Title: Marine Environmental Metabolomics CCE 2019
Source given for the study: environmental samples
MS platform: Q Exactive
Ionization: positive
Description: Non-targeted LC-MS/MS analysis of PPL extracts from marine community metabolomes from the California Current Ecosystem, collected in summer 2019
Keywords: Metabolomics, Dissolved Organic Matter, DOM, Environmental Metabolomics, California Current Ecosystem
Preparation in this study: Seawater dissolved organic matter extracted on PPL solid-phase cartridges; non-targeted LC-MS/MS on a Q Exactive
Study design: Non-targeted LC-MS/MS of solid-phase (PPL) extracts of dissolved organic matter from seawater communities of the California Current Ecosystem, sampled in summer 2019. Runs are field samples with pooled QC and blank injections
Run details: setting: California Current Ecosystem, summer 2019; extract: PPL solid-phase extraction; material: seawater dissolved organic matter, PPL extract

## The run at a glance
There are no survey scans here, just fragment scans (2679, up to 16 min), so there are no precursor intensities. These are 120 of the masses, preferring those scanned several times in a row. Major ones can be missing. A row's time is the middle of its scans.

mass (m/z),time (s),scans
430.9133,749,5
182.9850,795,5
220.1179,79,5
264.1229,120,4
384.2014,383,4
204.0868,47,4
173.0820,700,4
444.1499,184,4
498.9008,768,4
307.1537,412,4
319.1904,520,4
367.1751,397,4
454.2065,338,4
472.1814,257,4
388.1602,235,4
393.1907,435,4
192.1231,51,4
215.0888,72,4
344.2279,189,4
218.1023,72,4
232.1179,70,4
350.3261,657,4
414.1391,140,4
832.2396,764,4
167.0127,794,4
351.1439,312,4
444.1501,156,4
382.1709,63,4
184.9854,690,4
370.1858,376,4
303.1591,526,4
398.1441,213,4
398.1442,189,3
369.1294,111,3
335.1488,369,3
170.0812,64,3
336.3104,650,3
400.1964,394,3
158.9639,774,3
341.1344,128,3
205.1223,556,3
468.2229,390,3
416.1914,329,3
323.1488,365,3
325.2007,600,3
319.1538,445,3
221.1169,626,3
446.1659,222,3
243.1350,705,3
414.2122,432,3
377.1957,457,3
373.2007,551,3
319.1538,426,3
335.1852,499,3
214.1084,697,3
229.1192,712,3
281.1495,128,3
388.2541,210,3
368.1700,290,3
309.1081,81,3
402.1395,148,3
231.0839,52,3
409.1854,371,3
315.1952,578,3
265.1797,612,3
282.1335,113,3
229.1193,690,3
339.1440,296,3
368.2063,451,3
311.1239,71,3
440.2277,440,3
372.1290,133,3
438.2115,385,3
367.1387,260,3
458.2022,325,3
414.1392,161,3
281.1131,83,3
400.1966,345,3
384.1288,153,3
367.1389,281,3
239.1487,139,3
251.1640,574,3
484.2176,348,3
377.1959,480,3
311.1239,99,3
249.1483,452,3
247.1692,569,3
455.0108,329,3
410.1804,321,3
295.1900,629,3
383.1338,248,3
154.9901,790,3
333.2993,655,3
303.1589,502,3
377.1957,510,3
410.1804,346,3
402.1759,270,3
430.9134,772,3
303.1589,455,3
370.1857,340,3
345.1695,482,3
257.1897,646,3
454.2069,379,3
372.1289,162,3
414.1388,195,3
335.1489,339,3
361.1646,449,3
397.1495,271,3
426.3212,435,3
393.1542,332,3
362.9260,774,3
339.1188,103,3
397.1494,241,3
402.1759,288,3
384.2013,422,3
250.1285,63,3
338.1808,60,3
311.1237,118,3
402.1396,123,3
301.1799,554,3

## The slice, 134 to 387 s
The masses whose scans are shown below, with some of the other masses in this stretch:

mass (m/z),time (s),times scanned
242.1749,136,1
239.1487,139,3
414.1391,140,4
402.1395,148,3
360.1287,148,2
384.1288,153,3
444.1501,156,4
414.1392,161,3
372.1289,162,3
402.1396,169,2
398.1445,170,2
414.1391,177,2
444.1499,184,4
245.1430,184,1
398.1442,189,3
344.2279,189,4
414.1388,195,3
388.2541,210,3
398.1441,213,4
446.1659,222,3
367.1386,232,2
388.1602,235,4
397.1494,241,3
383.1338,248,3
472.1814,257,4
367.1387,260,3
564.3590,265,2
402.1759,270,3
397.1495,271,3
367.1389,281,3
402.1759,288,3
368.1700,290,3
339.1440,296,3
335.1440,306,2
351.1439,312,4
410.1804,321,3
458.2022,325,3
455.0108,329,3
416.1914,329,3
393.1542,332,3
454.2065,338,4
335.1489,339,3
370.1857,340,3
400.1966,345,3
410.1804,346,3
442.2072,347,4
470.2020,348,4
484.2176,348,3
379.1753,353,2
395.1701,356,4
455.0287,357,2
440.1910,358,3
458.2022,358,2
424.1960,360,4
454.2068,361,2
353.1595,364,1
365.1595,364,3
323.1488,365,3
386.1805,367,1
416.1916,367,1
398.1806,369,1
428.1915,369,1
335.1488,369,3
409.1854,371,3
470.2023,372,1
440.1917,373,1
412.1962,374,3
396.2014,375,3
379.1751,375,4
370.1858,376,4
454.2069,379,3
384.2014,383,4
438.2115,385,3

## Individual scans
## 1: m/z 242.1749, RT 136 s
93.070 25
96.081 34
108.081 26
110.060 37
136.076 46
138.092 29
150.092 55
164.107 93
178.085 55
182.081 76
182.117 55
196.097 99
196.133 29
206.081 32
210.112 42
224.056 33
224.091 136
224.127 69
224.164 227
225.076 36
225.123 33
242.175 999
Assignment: Ion formula C13H24NO3+; adduct and structure open.

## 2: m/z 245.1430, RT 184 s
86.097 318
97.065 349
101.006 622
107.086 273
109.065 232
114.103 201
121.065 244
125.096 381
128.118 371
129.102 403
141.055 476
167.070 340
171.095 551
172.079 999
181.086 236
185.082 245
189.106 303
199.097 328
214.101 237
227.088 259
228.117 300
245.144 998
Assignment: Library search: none. No confident formula. Precursor loses NH3 to 228.117, CH5N to 214.101. Low-mass fragments fit 129.102 C6H13N2O+, 128.118 C6H14N3+, 125.096 C8H13O+, 114.103 C5H12N3+, 109.065 C7H9O+, 107.086 C8H11+, 97.065 C6H9O+, 86.097 C5H12N+.

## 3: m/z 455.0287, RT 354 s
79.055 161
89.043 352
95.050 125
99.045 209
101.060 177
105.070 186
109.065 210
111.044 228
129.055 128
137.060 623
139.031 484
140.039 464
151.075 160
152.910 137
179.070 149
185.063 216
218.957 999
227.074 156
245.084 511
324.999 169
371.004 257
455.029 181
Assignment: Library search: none. No confident formula. Low-mass fragments fit 129.055 C6H9O3+, 111.044 C6H7O2+, 109.065 C7H9O+, 105.070 C8H9+, 101.060 C5H9O2+, 99.045 C5H7O2+, 95.050 C6H7O+, 79.055 C6H7+.

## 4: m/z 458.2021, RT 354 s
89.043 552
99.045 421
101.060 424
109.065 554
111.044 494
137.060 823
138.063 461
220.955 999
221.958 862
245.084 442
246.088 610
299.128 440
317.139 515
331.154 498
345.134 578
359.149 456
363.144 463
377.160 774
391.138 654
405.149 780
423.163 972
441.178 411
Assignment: Best ion formula, uncertain: C21H32NO10+. Estimated probability 0.56.
Peaks: 99.045 C5H7O2+; 101.060 C5H9O2+; 109.065 C7H9O+; 111.044 C6H7O2+; 137.060 C8H9O2+; 245.084 C17H11NO+•; 299.128 C18H19O4+; 317.139 C18H21O5+; 331.154 C19H23O5+; 345.134 C19H21O6+; 359.149 C20H23O6+; 363.144 C19H23O7+; 377.160 C20H25O7+; 441.178 C21H29O10+ (loss of NH3)

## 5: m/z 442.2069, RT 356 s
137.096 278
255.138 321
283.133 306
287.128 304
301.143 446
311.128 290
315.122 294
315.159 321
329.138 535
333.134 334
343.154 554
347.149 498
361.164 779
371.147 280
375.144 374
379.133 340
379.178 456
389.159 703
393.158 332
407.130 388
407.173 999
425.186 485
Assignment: Likely formula C21H28O9 ([M+NH4]+, ion C21H32NO9+). Estimated probability 0.97.
Peaks: 137.096 C9H13O+; 301.143 C18H21O4+; 311.128 C19H19O4+; 315.159 C19H23O4+; 329.138 C19H21O5+; 333.134 C18H21O6+; 343.154 C20H23O5+; 347.149 C19H23O6+; 375.144 C20H23O7+

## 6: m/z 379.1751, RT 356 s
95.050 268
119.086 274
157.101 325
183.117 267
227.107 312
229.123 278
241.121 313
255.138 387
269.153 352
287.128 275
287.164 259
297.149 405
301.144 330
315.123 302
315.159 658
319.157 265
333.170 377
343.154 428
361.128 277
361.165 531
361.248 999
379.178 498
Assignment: Likely formula C20H26O7 ([M+H]+, ion C20H27O7+). Estimated probability 0.96.
Peaks: 95.050 C6H7O+; 119.086 C9H11+; 183.117 C14H15+; 227.107 C15H15O2+; 229.123 C15H17O2+; 255.138 C17H19O2+; 269.153 C18H21O2+; 287.128 C17H19O4+ (loss of C3H8O3); 287.164 C18H23O3+ (loss of C2H4O4); 297.149 C19H21O3+; 301.144 C18H21O4+ (loss of C2H6O3); 315.123 C18H19O5+; 315.159 C19H23O4+ (loss of CH2O2 + H2O); 333.170 C19H25O5+ (loss of CH2O2); 343.154 C20H23O5+ (loss of 2 H2O); 361.165 C20H25O6+ (loss of H2O); 379.178 C20H27O7+ precursor

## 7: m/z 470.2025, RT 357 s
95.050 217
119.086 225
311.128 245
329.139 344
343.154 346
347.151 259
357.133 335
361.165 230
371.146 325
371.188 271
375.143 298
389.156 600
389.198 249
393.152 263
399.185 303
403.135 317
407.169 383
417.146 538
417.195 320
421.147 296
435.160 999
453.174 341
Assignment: Ion formula C22H32NO10+; adduct and structure open. A better scan would help confirm this.

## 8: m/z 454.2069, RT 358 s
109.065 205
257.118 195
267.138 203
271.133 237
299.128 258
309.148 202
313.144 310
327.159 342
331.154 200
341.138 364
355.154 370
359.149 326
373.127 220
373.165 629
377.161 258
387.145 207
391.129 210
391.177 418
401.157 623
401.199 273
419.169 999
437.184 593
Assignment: Likely formula C22H28O9 ([M+NH4]+, ion C22H32NO9+). Estimated probability 0.94. Likely class: Prenol lipids.
Peaks: 109.065 C7H9O+; 257.118 C16H17O3+; 271.133 C17H19O3+; 313.144 C19H21O4+; 327.159 C20H23O4+; 331.154 C19H23O5+; 341.138 C20H21O5+; 359.149 C20H23O6+; 373.165 C21H25O6+; 377.161 C20H25O7+ (loss of C2H7NO2); 387.145 C21H23O7+; 391.177 C21H27O7+ (loss of CH5NO2)

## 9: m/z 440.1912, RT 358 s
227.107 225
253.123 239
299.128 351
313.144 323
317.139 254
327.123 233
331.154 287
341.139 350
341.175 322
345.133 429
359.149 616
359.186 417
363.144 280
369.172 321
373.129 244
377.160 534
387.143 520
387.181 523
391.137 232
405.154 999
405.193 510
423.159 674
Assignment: Likely formula C21H26O9 ([M+NH4]+, ion C21H30NO9+). Estimated probability 0.97.
Peaks: 227.107 C15H15O2+; 299.128 C18H19O4+; 313.144 C19H21O4+; 317.139 C18H21O5+; 327.123 C19H19O5+; 331.154 C19H23O5+; 341.139 C20H21O5+; 345.133 C19H21O6+; 359.149 C20H23O6+; 363.144 C19H23O7+ (loss of C2H7NO2); 373.129 C20H21O7+; 377.160 C20H25O7+ (loss of CH5NO2)

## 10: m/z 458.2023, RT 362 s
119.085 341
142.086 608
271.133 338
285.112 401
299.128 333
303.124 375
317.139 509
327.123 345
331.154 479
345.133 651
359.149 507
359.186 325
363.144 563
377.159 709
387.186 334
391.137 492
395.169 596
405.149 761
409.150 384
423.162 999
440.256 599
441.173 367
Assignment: Ion formula C21H32NO10+; adduct and structure open. Estimated probability 1.00.
Peaks: 119.085 C9H11+; 299.128 C18H19O4+; 317.139 C18H21O5+; 327.123 C19H19O5+; 331.154 C19H23O5+; 345.133 C19H21O6+; 359.149 C20H23O6+; 363.144 C19H23O7+; 377.159 C20H25O7+; 409.150 C20H25O9+

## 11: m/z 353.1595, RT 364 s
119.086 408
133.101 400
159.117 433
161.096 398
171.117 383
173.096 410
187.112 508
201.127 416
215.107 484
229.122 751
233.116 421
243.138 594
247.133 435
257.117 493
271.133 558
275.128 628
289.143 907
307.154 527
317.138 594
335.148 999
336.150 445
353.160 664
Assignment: Likely formula C18H24O7 ([M+H]+, ion C18H25O7+). Estimated probability 0.87.
Peaks: 119.086 C9H11+; 171.117 C13H15+; 187.112 C13H15O+; 201.127 C14H17O+; 215.107 C14H15O2+; 229.122 C15H17O2+; 243.138 C16H19O2+; 247.133 C15H19O3+; 257.117 C16H17O3+; 271.133 C17H19O3+; 275.128 C16H19O4+ (loss of C2H6O3); 289.143 C17H21O4+ (loss of CH2O2 + H2O); 307.154 C17H23O5+ (loss of CH2O2); 317.138 C18H21O5+ (loss of 2 H2O); 353.160 C18H25O7+ precursor

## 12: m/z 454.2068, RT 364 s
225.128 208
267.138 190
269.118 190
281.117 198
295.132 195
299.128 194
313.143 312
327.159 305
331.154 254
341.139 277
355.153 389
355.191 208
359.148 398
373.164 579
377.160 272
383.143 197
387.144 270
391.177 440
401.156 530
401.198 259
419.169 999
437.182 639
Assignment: Likely formula C22H28O9 ([M+NH4]+, ion C22H32NO9+). Estimated probability 0.93. Likely class: Prenol lipids.
Peaks: 225.128 C16H17O+; 313.143 C19H21O4+; 327.159 C20H23O4+; 331.154 C19H23O5+; 341.139 C20H21O5+; 373.164 C21H25O6+; 377.160 C20H25O7+ (loss of C2H7NO2); 387.144 C21H23O7+; 391.177 C21H27O7+ (loss of CH5NO2); 437.182 C22H29O9+ (loss of NH3)

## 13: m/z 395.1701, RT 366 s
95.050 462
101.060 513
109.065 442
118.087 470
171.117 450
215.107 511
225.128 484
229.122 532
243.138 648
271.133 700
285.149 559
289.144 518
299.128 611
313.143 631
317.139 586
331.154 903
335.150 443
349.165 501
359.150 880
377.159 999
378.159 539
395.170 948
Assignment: Likely formula C20H26O8 ([M+H]+, ion C20H27O8+). Estimated probability 0.86.
Peaks: 95.050 C6H7O+; 101.060 C5H9O2+; 109.065 C7H9O+; 171.117 C13H15+; 215.107 C14H15O2+; 225.128 C16H17O+; 229.122 C15H17O2+; 243.138 C16H19O2+; 271.133 C17H19O3+; 285.149 C18H21O3+; 289.144 C17H21O4+; 299.128 C18H19O4+; 313.143 C19H21O4+; 317.139 C18H21O5+ (loss of C2H6O3); 331.154 C19H23O5+ (loss of CH2O2 + H2O); 335.150 C18H23O6+ (loss of C2H4O2); 349.165 C19H25O6+ (loss of CH2O2); 359.150 C20H23O6+ (loss of 2 H2O); 395.170 C20H27O8+ precursor

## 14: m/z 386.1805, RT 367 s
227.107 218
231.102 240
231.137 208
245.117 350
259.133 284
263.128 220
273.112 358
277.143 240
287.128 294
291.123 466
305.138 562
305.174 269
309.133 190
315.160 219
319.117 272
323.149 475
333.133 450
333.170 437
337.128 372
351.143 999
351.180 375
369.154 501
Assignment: Likely formula C18H24O8 ([M+NH4]+, ion C18H28NO8+). Estimated probability 0.98.
Peaks: 227.107 C15H15O2+; 245.117 C15H17O3+; 259.133 C16H19O3+; 263.128 C15H19O4+; 273.112 C16H17O4+; 287.128 C17H19O4+; 291.123 C16H19O5+; 305.138 C17H21O5+; 309.133 C16H21O6+ (loss of C2H7NO2); 323.149 C17H23O6+ (loss of CH5NO2); 369.154 C18H25O8+ (loss of NH3)

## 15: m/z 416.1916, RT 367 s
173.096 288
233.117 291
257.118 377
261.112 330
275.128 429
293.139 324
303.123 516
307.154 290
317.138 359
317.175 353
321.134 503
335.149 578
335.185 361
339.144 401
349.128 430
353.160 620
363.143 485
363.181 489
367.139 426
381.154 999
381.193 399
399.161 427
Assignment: Likely formula C19H26O9 ([M+NH4]+, ion C19H30NO9+). Estimated probability 0.97.
Peaks: 257.118 C16H17O3+; 275.128 C16H19O4+; 293.139 C16H21O5+; 303.123 C17H19O5+; 307.154 C17H23O5+; 317.138 C18H21O5+; 321.134 C17H21O6+; 335.149 C18H23O6+; 339.144 C17H23O7+ (loss of C2H7NO2); 349.128 C18H21O7+; 353.160 C18H25O7+ (loss of CH5NO2); 367.139 C18H23O8+

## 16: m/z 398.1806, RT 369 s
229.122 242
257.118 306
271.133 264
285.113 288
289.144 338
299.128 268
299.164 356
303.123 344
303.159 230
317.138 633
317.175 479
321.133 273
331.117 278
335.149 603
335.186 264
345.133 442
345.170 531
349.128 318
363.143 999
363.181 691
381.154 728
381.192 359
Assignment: Likely formula C19H24O8 ([M+NH4]+, ion C19H28NO8+). Estimated probability 0.98.
Peaks: 229.122 C15H17O2+; 257.118 C16H17O3+; 271.133 C17H19O3+; 285.113 C17H17O4+; 289.144 C17H21O4+; 299.128 C18H19O4+; 303.123 C17H19O5+; 303.159 C18H23O4+ (loss of CH5NO4); 317.138 C18H21O5+; 321.133 C17H21O6+ (loss of C2H7NO2); 331.117 C18H19O6+; 335.149 C18H23O6+ (loss of CH5NO2); 349.128 C18H21O7+

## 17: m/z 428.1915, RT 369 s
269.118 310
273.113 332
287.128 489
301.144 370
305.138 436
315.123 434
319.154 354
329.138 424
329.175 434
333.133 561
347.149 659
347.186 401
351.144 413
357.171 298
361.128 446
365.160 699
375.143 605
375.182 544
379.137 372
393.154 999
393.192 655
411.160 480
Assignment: Likely formula C20H26O9 ([M+NH4]+, ion C20H30NO9+). Estimated probability 0.97.
Peaks: 269.118 C17H17O3+; 287.128 C17H19O4+; 301.144 C18H21O4+; 305.138 C17H21O5+; 315.123 C18H19O5+; 319.154 C18H23O5+; 329.138 C19H21O5+; 333.133 C18H21O6+; 347.149 C19H23O6+; 351.144 C18H23O7+ (loss of C2H7NO2); 365.160 C19H25O7+ (loss of CH5NO2)

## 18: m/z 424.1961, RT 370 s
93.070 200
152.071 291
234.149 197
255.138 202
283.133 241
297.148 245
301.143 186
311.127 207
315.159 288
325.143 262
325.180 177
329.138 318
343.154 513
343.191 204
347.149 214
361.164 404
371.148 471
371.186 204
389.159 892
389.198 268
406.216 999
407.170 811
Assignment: Ion formula C21H30NO8+; adduct and structure open.

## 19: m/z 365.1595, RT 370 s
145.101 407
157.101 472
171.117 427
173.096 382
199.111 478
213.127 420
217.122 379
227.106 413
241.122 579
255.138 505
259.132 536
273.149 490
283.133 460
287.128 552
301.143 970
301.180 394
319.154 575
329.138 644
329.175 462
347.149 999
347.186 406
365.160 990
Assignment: Likely formula C19H24O7 ([M+H]+, ion C19H25O7+). Estimated probability 0.89.
Peaks: 171.117 C13H15+; 199.111 C14H15O+; 213.127 C15H17O+; 217.122 C14H17O2+; 227.106 C15H15O2+; 255.138 C17H19O2+; 273.149 C17H21O3+ (loss of C2H4O4); 283.133 C18H19O3+; 287.128 C17H19O4+ (loss of C2H6O3); 301.143 C18H21O4+ (loss of CH2O2 + H2O); 319.154 C18H23O5+ (loss of CH2O2); 347.149 C19H23O6+ (loss of H2O); 365.160 C19H25O7+ precursor

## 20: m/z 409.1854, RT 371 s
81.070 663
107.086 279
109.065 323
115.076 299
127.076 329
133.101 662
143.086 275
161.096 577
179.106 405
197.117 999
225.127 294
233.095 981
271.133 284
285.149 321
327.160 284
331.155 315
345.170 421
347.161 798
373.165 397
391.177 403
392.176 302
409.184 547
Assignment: Likely formula C21H28O8 ([M+H]+, ion C21H29O8+). Estimated probability 0.83.
Peaks: 81.070 C6H9+; 107.086 C8H11+; 109.065 C7H9O+; 115.076 C6H11O2+; 127.076 C7H11O2+; 143.086 C11H11+; 179.106 C11H15O2+; 197.117 C11H17O3+; 225.127 C16H17O+; 271.133 C17H19O3+; 285.149 C18H21O3+; 327.160 C20H23O4+; 331.155 C19H23O5+ (loss of C2H6O3); 345.170 C20H25O5+ (loss of CH2O2 + H2O); 373.165 C21H25O6+ (loss of 2 H2O); 391.177 C21H27O7+ (loss of H2O); 409.184 C21H29O8+ precursor

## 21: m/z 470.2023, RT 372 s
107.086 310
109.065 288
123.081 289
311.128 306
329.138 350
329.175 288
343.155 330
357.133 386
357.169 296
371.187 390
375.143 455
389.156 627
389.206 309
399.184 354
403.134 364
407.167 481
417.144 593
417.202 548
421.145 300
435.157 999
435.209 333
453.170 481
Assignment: Ion formula C22H32NO10+; adduct and structure open.

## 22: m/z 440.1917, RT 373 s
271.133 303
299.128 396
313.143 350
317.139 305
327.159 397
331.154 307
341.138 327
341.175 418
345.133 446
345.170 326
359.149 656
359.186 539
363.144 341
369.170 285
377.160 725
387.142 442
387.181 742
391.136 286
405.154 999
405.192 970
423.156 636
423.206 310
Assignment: Likely formula C21H26O9 ([M+NH4]+, ion C21H30NO9+).

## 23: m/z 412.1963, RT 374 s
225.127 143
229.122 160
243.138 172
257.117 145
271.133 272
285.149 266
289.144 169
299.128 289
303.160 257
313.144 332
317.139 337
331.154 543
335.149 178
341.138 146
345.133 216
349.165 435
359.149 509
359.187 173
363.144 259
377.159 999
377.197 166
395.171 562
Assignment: Likely formula C20H26O8 ([M+NH4]+, ion C20H30NO8+). Estimated probability 0.97.
Peaks: 225.127 C16H17O+; 229.122 C15H17O2+; 243.138 C16H19O2+; 271.133 C17H19O3+; 285.149 C18H21O3+; 289.144 C17H21O4+; 299.128 C18H19O4+; 303.160 C18H23O4+; 313.144 C19H21O4+; 317.139 C18H21O5+; 331.154 C19H23O5+; 335.149 C18H23O6+ (loss of C2H7NO2); 341.138 C20H21O5+; 345.133 C19H21O6+; 349.165 C19H25O6+ (loss of CH5NO2); 359.149 C20H23O6+ (loss of 2 H2O + NH3); 363.144 C19H23O7+; 395.171 C20H27O8+ (loss of NH3)

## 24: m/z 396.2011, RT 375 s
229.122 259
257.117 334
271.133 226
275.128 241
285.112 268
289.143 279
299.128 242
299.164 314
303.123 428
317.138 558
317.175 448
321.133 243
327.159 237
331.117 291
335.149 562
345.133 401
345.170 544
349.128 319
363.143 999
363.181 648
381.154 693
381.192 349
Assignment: Ion formula C20H30NO7+; adduct and structure open. Estimated probability 0.91.
Peaks: 229.122 C15H17O2+; 271.133 C17H19O3+; 275.128 C16H19O4+; 285.112 C17H17O4+; 289.143 C17H21O4+; 299.128 C18H19O4+; 299.164 C19H23O3+; 303.123 C17H19O5+; 317.175 C19H25O4+ (loss of CH5NO3); 321.133 C17H21O6+ (loss of C3H9NO); 335.149 C18H23O6+ (loss of C2H7NO)

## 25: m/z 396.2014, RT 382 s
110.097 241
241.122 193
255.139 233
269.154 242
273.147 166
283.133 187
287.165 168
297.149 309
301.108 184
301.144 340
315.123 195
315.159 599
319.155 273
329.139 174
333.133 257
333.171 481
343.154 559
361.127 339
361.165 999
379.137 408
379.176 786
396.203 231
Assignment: Ion formula C20H30NO7+; adduct and structure open. Estimated probability 1.00.
Peaks: 255.139 C17H19O2+; 269.154 C18H21O2+; 283.133 C18H19O3+; 287.165 C18H23O3+; 297.149 C19H21O3+; 301.108 C17H17O5+; 301.144 C18H21O4+; 315.123 C18H19O5+; 315.159 C19H23O4+; 319.155 C18H23O5+ (loss of C2H7NO2); 329.139 C19H21O5+; 333.171 C19H25O5+ (loss of CH5NO2); 343.154 C20H23O5+ (loss of 2 H2O + NH3); 361.165 C20H25O6+ (loss of H2O + NH3); 379.176 C20H27O7+ (loss of NH3); 396.203 C20H30NO7+ precursor

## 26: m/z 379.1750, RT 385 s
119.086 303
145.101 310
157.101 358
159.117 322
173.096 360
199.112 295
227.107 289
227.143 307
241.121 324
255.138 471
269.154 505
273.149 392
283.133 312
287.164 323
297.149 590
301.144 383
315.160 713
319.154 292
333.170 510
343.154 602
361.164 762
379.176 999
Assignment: Ion formula C20H27O7+; adduct and structure open. Estimated probability 1.00.
Peaks: 119.086 C9H11+; 199.112 C14H15O+; 227.107 C15H15O2+; 227.143 C16H19O+; 269.154 C18H21O2+; 273.149 C17H21O3+; 283.133 C18H19O3+; 287.164 C18H23O3+ (loss of C2H4O4); 297.149 C19H21O3+; 301.144 C18H21O4+ (loss of C2H6O3); 315.160 C19H23O4+ (loss of CH2O2 + H2O); 319.154 C18H23O5+ (loss of C2H4O2); 333.170 C19H25O5+ (loss of CH2O2); 343.154 C20H23O5+ (loss of 2 H2O); 361.164 C20H25O6+ (loss of H2O); 379.176 C20H27O7+ precursor

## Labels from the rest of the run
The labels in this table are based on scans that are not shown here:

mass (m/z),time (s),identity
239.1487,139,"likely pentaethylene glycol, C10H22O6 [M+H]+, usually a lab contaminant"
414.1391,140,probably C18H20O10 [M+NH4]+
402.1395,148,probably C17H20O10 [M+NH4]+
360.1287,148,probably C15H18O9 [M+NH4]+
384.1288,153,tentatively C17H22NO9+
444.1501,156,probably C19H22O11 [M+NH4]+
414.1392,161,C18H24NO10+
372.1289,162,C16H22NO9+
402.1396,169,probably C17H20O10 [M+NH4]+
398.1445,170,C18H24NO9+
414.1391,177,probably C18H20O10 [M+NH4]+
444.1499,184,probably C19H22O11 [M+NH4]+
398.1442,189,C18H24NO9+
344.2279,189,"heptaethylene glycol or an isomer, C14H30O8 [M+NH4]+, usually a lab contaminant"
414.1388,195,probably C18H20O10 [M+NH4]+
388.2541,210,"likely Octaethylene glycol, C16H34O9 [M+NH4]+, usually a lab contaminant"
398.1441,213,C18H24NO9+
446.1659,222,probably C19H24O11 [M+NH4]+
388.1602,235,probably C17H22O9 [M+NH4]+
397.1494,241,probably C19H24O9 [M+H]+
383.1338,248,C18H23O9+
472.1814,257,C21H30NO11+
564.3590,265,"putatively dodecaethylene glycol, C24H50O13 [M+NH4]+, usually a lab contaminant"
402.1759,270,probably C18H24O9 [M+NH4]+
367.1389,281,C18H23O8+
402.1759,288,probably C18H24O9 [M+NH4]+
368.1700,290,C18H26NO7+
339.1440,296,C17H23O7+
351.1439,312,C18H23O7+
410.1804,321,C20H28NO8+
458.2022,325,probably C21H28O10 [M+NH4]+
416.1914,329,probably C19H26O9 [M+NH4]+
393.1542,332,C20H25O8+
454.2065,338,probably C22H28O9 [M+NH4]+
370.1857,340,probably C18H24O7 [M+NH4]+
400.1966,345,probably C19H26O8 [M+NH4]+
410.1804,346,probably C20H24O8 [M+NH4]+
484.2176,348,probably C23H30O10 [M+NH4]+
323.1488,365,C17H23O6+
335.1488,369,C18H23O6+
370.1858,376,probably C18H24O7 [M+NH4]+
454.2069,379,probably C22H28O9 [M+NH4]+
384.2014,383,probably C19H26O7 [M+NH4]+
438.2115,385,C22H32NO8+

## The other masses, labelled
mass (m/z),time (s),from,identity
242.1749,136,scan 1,probably C13H24NO3+
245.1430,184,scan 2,unassigned
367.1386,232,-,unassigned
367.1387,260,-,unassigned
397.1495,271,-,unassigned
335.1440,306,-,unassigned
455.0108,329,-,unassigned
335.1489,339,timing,probably [M+H-H2O]+ of the molecule that gives 370.1857 (C18H24O7)
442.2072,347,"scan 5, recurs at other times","probably C21H28O9 [M+NH4]+ (perhaps background, or a peak's tail)"
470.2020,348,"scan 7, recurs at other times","probably C22H32NO10+ (perhaps background, or a peak's tail)"
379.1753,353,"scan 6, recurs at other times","probably C20H26O7 [M+H]+ (perhaps background, or a peak's tail)"
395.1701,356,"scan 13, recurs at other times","probably C20H26O8 [M+H]+ (perhaps background, or a peak's tail)"
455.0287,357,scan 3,unassigned
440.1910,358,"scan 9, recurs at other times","probably C21H26O9 [M+NH4]+ (perhaps background, or a peak's tail)"
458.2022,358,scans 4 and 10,tentatively C21H32NO10+
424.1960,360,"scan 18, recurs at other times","probably C21H30NO8+ (perhaps background, or a peak's tail)"
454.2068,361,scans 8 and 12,probably C22H28O9 [M+NH4]+
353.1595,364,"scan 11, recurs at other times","probably C18H24O7 [M+H]+ (perhaps background, or a peak's tail)"
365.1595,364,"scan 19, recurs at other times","probably C19H24O7 [M+H]+ (perhaps background, or a peak's tail)"
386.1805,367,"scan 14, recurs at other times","probably C18H24O8 [M+NH4]+ (perhaps background, or a peak's tail)"
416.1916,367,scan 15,probably C19H26O9 [M+NH4]+
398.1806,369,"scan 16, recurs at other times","probably C19H24O8 [M+NH4]+ (perhaps background, or a peak's tail)"
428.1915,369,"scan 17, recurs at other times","probably C20H26O9 [M+NH4]+ (perhaps background, or a peak's tail)"
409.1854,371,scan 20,probably C21H28O8 [M+H]+
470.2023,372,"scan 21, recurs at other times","probably C22H32NO10+ (perhaps background, or a peak's tail)"
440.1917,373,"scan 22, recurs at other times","probably C21H26O9 [M+NH4]+ (perhaps background, or a peak's tail)"
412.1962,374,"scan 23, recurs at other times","probably C20H26O8 [M+NH4]+ (perhaps background, or a peak's tail)"
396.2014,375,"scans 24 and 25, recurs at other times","C20H30NO7+ (perhaps background, or a peak's tail)"
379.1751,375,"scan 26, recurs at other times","C20H27O7+ (perhaps background, or a peak's tail)"

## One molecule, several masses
- At 340 s, 2 masses probably come from one molecule, C18H24O7: 370.1857 [M+NH4]+ and 335.1489 [M+H-H2O]+.